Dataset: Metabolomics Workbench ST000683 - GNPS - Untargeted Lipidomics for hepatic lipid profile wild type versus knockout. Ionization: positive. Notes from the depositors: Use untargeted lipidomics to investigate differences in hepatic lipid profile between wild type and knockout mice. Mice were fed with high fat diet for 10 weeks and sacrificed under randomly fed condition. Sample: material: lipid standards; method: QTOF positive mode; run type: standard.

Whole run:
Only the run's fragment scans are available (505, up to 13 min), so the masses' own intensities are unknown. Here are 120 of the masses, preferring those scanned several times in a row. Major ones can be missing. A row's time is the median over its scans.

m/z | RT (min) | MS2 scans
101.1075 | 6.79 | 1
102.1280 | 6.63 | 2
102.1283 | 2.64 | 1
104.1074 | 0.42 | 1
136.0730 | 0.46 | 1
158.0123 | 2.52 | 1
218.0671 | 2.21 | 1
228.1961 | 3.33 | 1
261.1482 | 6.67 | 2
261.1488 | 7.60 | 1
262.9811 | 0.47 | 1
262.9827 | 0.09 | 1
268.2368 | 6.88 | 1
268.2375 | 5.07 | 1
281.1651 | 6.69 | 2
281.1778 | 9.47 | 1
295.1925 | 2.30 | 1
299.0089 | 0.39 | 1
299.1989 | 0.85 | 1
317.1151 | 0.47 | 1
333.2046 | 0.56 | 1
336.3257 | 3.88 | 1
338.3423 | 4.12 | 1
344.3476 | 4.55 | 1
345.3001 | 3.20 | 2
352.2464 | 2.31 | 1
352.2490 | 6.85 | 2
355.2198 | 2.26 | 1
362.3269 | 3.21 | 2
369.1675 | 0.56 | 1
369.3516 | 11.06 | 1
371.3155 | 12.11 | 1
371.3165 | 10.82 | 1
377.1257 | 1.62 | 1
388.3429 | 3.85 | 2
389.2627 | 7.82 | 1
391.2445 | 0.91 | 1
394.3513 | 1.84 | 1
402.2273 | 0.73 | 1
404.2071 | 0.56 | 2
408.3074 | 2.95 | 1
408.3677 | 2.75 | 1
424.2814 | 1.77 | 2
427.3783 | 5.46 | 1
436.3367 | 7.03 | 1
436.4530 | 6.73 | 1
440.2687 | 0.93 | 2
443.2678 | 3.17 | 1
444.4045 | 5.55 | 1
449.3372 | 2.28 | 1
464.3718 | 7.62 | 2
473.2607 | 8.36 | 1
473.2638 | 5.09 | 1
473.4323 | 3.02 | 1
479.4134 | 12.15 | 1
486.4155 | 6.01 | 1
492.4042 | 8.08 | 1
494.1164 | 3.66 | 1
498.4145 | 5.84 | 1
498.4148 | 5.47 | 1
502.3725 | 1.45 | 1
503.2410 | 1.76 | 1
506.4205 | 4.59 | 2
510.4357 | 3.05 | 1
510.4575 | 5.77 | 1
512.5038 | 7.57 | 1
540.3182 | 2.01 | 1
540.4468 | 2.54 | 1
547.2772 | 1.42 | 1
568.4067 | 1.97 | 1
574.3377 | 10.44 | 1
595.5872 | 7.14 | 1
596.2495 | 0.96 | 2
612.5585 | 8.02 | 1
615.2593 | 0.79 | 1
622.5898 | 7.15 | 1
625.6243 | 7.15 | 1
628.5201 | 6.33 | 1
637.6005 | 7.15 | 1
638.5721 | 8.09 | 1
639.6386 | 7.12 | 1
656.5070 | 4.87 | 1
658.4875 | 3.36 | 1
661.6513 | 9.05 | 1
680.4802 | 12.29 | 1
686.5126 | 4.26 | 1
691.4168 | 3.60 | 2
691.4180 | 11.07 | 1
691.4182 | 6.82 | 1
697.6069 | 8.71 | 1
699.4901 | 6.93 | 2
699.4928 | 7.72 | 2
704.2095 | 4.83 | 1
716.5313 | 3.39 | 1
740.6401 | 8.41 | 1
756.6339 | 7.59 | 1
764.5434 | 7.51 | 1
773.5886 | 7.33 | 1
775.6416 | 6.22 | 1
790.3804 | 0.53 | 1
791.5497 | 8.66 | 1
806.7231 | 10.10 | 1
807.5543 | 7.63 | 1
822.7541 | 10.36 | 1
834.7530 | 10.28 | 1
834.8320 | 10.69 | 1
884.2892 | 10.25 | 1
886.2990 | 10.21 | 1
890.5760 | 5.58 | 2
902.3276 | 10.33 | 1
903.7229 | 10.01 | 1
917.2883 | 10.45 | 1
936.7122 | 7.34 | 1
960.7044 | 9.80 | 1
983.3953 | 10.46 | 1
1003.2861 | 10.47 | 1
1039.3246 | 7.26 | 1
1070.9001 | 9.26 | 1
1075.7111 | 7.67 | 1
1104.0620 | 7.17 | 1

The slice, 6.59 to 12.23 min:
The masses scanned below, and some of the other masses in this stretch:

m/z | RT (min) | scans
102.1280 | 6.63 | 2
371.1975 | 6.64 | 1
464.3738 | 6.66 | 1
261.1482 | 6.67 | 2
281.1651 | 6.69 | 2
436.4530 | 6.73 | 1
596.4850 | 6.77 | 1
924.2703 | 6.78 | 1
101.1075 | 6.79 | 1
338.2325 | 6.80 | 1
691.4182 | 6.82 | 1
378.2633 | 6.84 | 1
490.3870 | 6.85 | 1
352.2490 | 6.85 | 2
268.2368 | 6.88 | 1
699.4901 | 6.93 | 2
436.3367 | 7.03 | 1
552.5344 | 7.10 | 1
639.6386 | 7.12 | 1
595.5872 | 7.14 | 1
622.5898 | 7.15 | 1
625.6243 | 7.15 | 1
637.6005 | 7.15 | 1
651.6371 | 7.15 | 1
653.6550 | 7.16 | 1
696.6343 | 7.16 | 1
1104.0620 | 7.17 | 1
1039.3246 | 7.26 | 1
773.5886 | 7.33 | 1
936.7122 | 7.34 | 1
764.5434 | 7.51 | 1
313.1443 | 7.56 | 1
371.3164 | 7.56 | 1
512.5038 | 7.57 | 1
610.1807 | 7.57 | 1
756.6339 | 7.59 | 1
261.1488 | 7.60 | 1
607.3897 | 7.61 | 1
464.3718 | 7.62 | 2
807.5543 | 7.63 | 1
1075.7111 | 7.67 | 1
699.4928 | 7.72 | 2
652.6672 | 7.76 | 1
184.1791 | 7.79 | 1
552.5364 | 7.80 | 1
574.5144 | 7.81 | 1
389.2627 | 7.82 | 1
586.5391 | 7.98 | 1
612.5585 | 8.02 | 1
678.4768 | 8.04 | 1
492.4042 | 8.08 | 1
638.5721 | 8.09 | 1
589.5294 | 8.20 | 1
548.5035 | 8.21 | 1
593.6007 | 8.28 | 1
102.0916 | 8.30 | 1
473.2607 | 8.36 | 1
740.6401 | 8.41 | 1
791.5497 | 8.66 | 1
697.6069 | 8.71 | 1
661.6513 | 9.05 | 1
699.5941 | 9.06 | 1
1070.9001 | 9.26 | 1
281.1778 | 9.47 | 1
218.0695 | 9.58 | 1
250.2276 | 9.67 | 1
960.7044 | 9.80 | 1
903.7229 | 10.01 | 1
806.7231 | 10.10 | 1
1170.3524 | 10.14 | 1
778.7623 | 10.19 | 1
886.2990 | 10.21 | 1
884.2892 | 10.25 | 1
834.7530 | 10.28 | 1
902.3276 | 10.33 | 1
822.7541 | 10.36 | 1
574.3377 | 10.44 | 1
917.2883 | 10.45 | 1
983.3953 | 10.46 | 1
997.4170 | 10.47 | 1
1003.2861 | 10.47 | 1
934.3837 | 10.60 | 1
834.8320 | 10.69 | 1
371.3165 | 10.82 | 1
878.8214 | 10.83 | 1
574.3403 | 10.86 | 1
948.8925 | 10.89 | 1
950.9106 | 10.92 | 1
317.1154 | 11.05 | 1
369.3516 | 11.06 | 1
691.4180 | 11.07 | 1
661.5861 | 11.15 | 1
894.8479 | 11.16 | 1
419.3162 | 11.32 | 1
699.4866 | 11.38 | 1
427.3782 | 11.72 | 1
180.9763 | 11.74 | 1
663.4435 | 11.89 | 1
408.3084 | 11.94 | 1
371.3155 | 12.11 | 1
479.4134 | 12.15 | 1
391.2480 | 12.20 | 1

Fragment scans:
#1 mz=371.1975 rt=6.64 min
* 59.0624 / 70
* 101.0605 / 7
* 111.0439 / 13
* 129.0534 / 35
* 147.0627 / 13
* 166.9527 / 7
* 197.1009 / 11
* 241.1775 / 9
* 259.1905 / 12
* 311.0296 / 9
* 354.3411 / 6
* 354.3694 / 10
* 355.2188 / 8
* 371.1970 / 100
Fragments with one fitting formula: 101.0605 C5H9O2+.

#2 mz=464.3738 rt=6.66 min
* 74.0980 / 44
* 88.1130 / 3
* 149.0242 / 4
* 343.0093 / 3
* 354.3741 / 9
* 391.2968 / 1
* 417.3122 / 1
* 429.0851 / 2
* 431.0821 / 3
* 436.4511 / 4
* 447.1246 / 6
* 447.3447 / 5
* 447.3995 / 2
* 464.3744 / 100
Ion formula probably C28H50NO4+.

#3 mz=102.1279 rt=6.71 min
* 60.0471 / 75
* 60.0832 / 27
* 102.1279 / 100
Ion formula probably C6H16N+.

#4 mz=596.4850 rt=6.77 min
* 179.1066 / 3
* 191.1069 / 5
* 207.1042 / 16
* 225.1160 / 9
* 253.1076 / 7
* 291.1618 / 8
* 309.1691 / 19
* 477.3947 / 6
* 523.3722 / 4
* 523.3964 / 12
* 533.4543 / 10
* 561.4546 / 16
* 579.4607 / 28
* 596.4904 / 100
Ion formula probably C35H66NO6+.
Peak formulas, by exact mass: 179.1066: C11H15O2+; 191.1069: C12H15O2+; 253.1076: C13H17O5+; 309.1691: C17H25O5+; 477.3947: C30H53O4+; 523.3964: C31H55O6+; 533.4543: C34H61O4+; 561.4546: C35H61O5+; 579.4607: C35H63O6+; 596.4904: C35H66NO6+ precursor

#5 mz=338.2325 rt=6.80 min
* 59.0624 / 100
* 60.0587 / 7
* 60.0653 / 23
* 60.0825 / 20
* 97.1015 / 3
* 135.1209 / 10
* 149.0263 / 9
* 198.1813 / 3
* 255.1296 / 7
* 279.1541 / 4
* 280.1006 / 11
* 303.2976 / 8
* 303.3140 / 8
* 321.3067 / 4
Ion formula probably C19H32NO4+. The call may need more than this one scan.

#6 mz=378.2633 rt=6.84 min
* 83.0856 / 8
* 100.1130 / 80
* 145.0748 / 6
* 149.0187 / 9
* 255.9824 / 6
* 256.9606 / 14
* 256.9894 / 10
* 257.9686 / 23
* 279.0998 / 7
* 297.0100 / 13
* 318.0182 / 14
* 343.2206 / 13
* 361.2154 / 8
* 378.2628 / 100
Ion formula probably C22H36NO4+.

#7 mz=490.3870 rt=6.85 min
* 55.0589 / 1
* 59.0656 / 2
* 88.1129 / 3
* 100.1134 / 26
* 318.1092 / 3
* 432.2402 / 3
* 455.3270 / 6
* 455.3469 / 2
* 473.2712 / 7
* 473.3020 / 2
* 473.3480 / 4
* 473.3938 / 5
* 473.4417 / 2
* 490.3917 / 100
Fragments with one fitting formula: 100.1134 C6H14N+, 88.1129 C5H14N+.

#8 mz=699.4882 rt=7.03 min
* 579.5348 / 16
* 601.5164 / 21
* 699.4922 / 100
C37H73NaO8P+; most likely C37H73O8P as [M+Na]+. No structure assigned. Likely class: Glycerophospholipids.
Peak formulas, by exact mass: 579.5348: C35H72NaO4+; 601.5164: C37H70NaO4+; 699.4922: C37H73NaO8P+ precursor

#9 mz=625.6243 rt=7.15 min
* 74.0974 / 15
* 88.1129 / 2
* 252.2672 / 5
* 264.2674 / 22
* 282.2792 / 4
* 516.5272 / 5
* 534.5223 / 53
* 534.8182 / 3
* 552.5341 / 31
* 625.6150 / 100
Fragments with one fitting formula: 74.0974 C4H12N+. Ranked ion formulas (unconfirmed): C39H81N2O3+ 0.40.

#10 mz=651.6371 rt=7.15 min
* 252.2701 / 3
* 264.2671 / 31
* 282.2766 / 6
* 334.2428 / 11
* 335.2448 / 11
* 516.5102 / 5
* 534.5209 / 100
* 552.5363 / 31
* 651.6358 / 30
Likely the lipid Cer 41:2;O2 (C41H79NO3, [M+NH4]+).
Peak formulas, by exact mass: 264.2671: C18H34N+; 534.5209: C35H68NO2+; 552.5363: C35H70NO3+; 651.6358: C41H83N2O3+ precursor

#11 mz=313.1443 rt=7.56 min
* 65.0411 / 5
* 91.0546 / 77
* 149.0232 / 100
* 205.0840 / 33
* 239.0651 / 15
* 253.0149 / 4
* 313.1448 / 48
Likely Benzyl butyl phthalate, CCCCOC(=O)c1ccccc1C(=O)OCc1ccccc1 or a close isomer (C19H20O4, [M+H]+).
Chance of each structure for C19H20O4 [M+H]+: Benzyl butyl phthalate, CCCCOC(=O)c1ccccc1C(=O)OCc1ccccc1, p=0.45; something else, p=0.55
Peak formulas, by exact mass: 91.0546: C7H7+; 149.0232: C8H5O3+; 313.1448: C19H21O4+ precursor

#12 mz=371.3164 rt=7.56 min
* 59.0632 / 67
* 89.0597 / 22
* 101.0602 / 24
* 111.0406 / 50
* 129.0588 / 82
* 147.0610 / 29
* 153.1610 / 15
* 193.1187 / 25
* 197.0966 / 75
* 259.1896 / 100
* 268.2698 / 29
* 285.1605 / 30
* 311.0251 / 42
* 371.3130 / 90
Composition C22H43O4+; not identified further.

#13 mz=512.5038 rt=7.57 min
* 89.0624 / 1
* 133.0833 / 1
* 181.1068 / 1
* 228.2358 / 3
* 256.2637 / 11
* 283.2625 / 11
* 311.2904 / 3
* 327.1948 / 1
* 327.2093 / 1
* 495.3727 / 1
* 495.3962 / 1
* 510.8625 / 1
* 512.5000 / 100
Ranked ion formulas (unconfirmed): C32H66NO3+ 0.37.

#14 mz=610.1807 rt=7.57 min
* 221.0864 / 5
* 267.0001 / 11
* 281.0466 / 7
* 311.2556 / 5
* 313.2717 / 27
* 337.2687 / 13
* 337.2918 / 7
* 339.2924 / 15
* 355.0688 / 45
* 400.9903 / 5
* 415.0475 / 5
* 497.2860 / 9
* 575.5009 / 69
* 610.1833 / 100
Likely siloxane background ion.

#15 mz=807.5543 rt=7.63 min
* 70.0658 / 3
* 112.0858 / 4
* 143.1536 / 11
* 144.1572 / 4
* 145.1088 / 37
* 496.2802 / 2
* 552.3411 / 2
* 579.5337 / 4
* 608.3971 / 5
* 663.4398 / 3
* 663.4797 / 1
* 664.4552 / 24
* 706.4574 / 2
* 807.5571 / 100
Fragments with one fitting formula: 143.1536 C8H19N2+, 70.0658 C4H8N+.

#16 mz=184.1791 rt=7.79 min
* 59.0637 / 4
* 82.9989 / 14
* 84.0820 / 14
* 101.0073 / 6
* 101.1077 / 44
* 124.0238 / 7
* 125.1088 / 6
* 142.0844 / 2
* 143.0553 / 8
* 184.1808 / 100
No annotation.

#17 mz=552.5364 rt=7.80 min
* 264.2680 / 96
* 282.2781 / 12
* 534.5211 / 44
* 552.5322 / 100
The fragments point to ceramide: Cer 18:1;O2/17:0, C35H69NO3, [M+H]+. Double-bond positions are not determined.
Peak formulas, by exact mass: 264.2680: C18H34N+; 282.2781: C18H36NO+; 534.5211: C35H68NO2+; 552.5322: C35H70NO3+ precursor

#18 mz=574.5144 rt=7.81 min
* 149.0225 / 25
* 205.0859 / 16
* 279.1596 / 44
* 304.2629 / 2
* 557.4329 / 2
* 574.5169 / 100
Elutes with scan 17, and the two masses fit one molecule, C35H69NO3, as [M+H]+ there and [M+Na]+ here. So this ion is probably C35H69NNaO3+.

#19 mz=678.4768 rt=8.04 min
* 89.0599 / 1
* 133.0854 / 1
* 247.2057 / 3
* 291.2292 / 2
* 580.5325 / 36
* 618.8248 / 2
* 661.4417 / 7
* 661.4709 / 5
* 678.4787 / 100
Ion formula probably C35H68NO11+. The call may need more than this one scan.

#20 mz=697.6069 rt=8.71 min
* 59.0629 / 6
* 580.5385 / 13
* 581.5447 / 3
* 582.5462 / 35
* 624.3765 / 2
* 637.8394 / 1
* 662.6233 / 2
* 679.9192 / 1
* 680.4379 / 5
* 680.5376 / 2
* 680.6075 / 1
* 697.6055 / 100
Likely inorganic or metal-containing ion.

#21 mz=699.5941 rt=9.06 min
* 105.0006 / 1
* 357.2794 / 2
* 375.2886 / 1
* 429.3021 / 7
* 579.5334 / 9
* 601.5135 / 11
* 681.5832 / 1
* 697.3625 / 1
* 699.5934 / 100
Likely inorganic or metal-containing ion.

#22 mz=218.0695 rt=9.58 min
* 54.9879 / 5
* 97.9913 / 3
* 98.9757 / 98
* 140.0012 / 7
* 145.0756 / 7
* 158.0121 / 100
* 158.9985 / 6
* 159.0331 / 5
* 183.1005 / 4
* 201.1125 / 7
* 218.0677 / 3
Probably not a sample metabolite as such: calcium adduct ion, CaC7H16NO4+.

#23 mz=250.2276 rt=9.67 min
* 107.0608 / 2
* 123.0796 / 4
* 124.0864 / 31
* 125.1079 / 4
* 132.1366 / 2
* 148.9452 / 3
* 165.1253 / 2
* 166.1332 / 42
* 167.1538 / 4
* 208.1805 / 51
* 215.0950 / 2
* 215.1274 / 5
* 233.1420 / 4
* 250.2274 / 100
C15H28N3+; most likely C15H27N3 as [M+H]+. No structure assigned.
Peak formulas, by exact mass: 124.0864: C6H10N3+; 125.1079: C7H13N2+; 166.1332: C9H16N3+; 167.1538: C10H19N2+; 208.1805: C12H22N3+; 250.2274: C15H28N3+ precursor

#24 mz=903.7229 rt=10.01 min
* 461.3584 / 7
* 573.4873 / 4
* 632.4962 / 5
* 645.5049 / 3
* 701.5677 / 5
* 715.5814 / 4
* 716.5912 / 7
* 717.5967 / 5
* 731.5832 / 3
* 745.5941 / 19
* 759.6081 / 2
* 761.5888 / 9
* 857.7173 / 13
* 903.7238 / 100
Neutral losses: CH2O2 to 857.7173.

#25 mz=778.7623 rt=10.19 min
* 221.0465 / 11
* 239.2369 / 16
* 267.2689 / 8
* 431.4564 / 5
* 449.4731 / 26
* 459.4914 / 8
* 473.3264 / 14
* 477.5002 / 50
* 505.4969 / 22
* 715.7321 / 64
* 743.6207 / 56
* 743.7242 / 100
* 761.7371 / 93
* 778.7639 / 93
Neutral losses: NH3 to 761.7371, H2O + NH3 to 743.7242.

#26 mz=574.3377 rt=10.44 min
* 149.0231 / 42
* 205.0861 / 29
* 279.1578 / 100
Ranked ion formulas (unconfirmed): C32H48NO8+ 0.46.

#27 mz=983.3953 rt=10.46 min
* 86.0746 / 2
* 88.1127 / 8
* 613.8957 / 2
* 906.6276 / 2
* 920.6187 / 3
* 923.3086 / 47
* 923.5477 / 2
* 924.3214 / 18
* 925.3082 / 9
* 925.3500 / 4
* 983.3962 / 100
Neutral losses: C3H9N to 924.3214. Fragments with one fitting formula: 88.1127 C5H14N+.

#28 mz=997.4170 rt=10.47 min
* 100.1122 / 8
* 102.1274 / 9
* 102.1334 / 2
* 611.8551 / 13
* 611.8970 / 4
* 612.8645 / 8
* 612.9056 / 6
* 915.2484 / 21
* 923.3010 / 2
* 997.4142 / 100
Fragments with one fitting formula: 102.1274 C6H16N+, 100.1122 C6H14N+.

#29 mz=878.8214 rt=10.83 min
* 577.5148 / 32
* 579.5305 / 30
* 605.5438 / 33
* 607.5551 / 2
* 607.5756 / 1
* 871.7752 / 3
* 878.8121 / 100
Composition C55H108NO6+; not identified further. This scan alone may not settle the call.

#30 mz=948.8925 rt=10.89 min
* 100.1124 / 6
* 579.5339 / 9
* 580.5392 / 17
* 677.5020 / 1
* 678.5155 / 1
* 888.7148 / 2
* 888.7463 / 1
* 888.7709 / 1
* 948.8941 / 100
Ion formula probably C60H118NO6+.
Peak formulas, by exact mass: 579.5339: C37H71O4+; 948.8941: C60H118NO6+ precursor

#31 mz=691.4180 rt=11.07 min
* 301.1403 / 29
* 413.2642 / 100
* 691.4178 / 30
Ion formula probably C40H60NaO8+.
Peak formulas, by exact mass: 301.1403: C16H22NaO4+; 413.2642: C24H38NaO4+; 691.4178: C40H60NaO8+ precursor

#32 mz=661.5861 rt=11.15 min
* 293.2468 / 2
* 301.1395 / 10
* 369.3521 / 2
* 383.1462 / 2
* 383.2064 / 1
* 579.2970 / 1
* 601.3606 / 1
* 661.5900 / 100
Ion formula probably C44H78NaO2+.

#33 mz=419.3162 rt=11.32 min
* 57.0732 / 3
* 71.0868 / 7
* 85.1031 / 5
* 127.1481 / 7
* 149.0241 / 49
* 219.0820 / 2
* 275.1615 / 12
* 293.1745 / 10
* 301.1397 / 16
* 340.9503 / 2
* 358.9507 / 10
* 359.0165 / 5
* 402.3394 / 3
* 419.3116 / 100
Fragments with one fitting formula: 127.1481 C9H19+, 71.0868 C5H11+.

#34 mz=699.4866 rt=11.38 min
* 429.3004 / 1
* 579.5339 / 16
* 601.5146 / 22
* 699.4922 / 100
A weak lead: PA 34:0, C37H73O8P, [M+Na]+.
Peak formulas, by exact mass: 429.3004: C20H46O7P+; 579.5339: C35H72NaO4+; 601.5146: C37H70NaO4+; 699.4922: C37H73NaO8P+ precursor

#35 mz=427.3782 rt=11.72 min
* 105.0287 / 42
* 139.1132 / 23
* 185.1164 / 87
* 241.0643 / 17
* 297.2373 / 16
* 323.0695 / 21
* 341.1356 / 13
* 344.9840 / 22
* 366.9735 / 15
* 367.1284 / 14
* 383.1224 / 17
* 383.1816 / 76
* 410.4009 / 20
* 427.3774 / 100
C26H51O4+; most likely C26H50O4 as [M+H]+. No structure assigned.

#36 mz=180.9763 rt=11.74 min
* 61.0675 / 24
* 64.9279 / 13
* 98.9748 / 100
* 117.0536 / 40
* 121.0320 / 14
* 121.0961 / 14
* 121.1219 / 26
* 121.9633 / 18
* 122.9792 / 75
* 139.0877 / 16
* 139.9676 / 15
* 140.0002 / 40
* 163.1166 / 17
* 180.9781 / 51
Likely inorganic or metal-containing ion.

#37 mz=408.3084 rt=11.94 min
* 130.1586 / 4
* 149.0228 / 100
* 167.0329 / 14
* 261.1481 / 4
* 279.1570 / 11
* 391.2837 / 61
C24H42NO4+; most likely C24H38O4 as [M+NH4]+. No structure assigned.
Peak formulas, by exact mass: 149.0228: C8H5O3+; 167.0329: C8H7O4+; 391.2837: C24H39O4+

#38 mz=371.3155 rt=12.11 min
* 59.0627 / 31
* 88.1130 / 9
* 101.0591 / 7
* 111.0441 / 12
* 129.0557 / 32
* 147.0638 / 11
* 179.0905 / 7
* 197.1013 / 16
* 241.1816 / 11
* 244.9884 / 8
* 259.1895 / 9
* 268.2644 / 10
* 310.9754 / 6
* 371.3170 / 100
Composition C22H43O4+; not identified further.

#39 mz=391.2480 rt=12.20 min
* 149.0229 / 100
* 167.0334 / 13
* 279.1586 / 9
Ranked ion formulas (unconfirmed): C23H35O5+ 0.79. If right, neutral C23H34O5, [M+H]+. Under C23H35O5+: fragment formulas: 279.1586 C16H23O4+, 167.0334 C8H7O4+, 149.0229 C8H5O3+.

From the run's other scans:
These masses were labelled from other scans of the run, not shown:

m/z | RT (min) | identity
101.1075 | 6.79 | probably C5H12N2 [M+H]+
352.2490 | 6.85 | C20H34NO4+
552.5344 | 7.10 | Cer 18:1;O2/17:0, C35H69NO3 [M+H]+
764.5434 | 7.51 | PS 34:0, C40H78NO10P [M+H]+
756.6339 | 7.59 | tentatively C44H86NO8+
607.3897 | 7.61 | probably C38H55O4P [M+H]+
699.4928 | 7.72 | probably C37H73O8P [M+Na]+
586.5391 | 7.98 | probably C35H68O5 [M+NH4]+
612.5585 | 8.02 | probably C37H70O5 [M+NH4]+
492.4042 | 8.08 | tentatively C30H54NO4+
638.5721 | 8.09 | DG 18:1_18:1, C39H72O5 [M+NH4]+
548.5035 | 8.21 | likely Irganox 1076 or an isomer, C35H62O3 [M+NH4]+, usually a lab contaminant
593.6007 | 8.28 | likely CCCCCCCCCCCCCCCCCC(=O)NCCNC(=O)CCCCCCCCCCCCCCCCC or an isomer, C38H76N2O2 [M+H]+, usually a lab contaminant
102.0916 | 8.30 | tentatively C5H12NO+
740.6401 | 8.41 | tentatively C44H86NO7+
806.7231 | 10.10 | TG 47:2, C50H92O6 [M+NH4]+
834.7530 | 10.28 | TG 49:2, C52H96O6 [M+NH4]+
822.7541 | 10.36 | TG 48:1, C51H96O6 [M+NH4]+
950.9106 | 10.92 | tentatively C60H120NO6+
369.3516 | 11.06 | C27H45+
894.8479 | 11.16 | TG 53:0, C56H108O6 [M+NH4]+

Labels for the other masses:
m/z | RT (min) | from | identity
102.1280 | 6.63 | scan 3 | tentatively C6H16N+
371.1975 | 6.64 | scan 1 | unassigned
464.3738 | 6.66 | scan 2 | tentatively C28H50NO4+
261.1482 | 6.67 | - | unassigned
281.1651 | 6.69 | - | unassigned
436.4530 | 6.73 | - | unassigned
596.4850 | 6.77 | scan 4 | tentatively C35H66NO6+
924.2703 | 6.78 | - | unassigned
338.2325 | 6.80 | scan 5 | tentatively C19H32NO4+
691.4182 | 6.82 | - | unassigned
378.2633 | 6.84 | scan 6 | tentatively C22H36NO4+
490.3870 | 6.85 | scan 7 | unassigned
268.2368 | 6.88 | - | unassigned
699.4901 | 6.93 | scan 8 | probably C37H73O8P [M+Na]+
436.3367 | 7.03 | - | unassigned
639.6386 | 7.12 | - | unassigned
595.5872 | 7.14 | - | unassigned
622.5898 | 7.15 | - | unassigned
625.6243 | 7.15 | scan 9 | unassigned
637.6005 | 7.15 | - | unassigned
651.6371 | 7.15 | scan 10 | likely Cer 41:2;O2, C41H79NO3 [M+NH4]+
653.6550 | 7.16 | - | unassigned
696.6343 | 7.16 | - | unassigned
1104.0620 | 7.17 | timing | probably [2M+H]+ of the molecule that gives 552.5344 (Cer 18:1;O2/17:0)
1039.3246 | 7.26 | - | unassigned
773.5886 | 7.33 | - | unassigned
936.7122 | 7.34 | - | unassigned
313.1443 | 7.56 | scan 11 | likely Benzyl butyl phthalate or an isomer, C19H20O4 [M+H]+, usually a lab contaminant
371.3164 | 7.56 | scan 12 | probably C22H43O4+
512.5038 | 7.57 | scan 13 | unassigned
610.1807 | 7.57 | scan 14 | probably a siloxane background ion
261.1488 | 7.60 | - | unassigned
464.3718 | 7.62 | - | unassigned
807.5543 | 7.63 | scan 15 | unassigned
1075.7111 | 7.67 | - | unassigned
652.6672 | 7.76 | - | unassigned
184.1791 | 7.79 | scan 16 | unassigned
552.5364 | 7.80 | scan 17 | Cer 18:1;O2/17:0, C35H69NO3 [M+H]+
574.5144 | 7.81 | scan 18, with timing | probably [M+Na]+ of the molecule that gives 552.5364 (Cer 18:1;O2/17:0)
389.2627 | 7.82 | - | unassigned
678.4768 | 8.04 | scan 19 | tentatively C35H68NO11+
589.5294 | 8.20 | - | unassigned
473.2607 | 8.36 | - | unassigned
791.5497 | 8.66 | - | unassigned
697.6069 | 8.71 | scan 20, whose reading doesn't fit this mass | unassigned
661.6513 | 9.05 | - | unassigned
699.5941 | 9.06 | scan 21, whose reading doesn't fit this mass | unassigned
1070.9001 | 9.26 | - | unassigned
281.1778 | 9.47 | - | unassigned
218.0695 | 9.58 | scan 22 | probably a calcium adduct ion
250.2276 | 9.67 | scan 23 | probably C15H27N3 [M+H]+
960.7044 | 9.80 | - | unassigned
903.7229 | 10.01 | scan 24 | unassigned
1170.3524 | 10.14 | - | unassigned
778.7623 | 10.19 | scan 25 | unassigned
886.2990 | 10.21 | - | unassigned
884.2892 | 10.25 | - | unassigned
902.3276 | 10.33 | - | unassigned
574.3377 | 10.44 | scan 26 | unassigned
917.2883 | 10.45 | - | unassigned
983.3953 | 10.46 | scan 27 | unassigned
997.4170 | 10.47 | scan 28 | unassigned
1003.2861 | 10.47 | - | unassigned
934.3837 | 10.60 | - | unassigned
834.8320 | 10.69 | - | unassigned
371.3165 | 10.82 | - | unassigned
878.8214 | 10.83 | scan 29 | probably C55H108NO6+
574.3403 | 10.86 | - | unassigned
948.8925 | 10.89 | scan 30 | tentatively C60H118NO6+
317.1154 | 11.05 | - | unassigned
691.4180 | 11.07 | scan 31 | tentatively C40H60NaO8+
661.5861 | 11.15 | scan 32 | tentatively C44H78NaO2+
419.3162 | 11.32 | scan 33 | unassigned
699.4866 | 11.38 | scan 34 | tentatively PA 34:0, C37H73O8P [M+Na]+
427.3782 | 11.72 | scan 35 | probably C26H50O4 [M+H]+
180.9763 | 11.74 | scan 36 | probably an inorganic or metal-containing ion
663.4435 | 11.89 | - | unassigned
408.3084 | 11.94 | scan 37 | probably C24H38O4 [M+NH4]+
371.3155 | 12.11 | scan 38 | probably C22H43O4+
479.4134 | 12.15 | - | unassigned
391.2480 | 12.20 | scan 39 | unassigned

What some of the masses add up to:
- At 7.10 min, 2 masses probably come from one molecule, Cer 18:1;O2/17:0 (C35H69NO3): 552.5344 [M+H]+ and 1104.0620 [2M+H]+.
- At 7.80 min, 2 masses probably come from one molecule, Cer 18:1;O2/17:0 (C35H69NO3): 552.5364 [M+H]+ and 574.5144 [M+Na]+.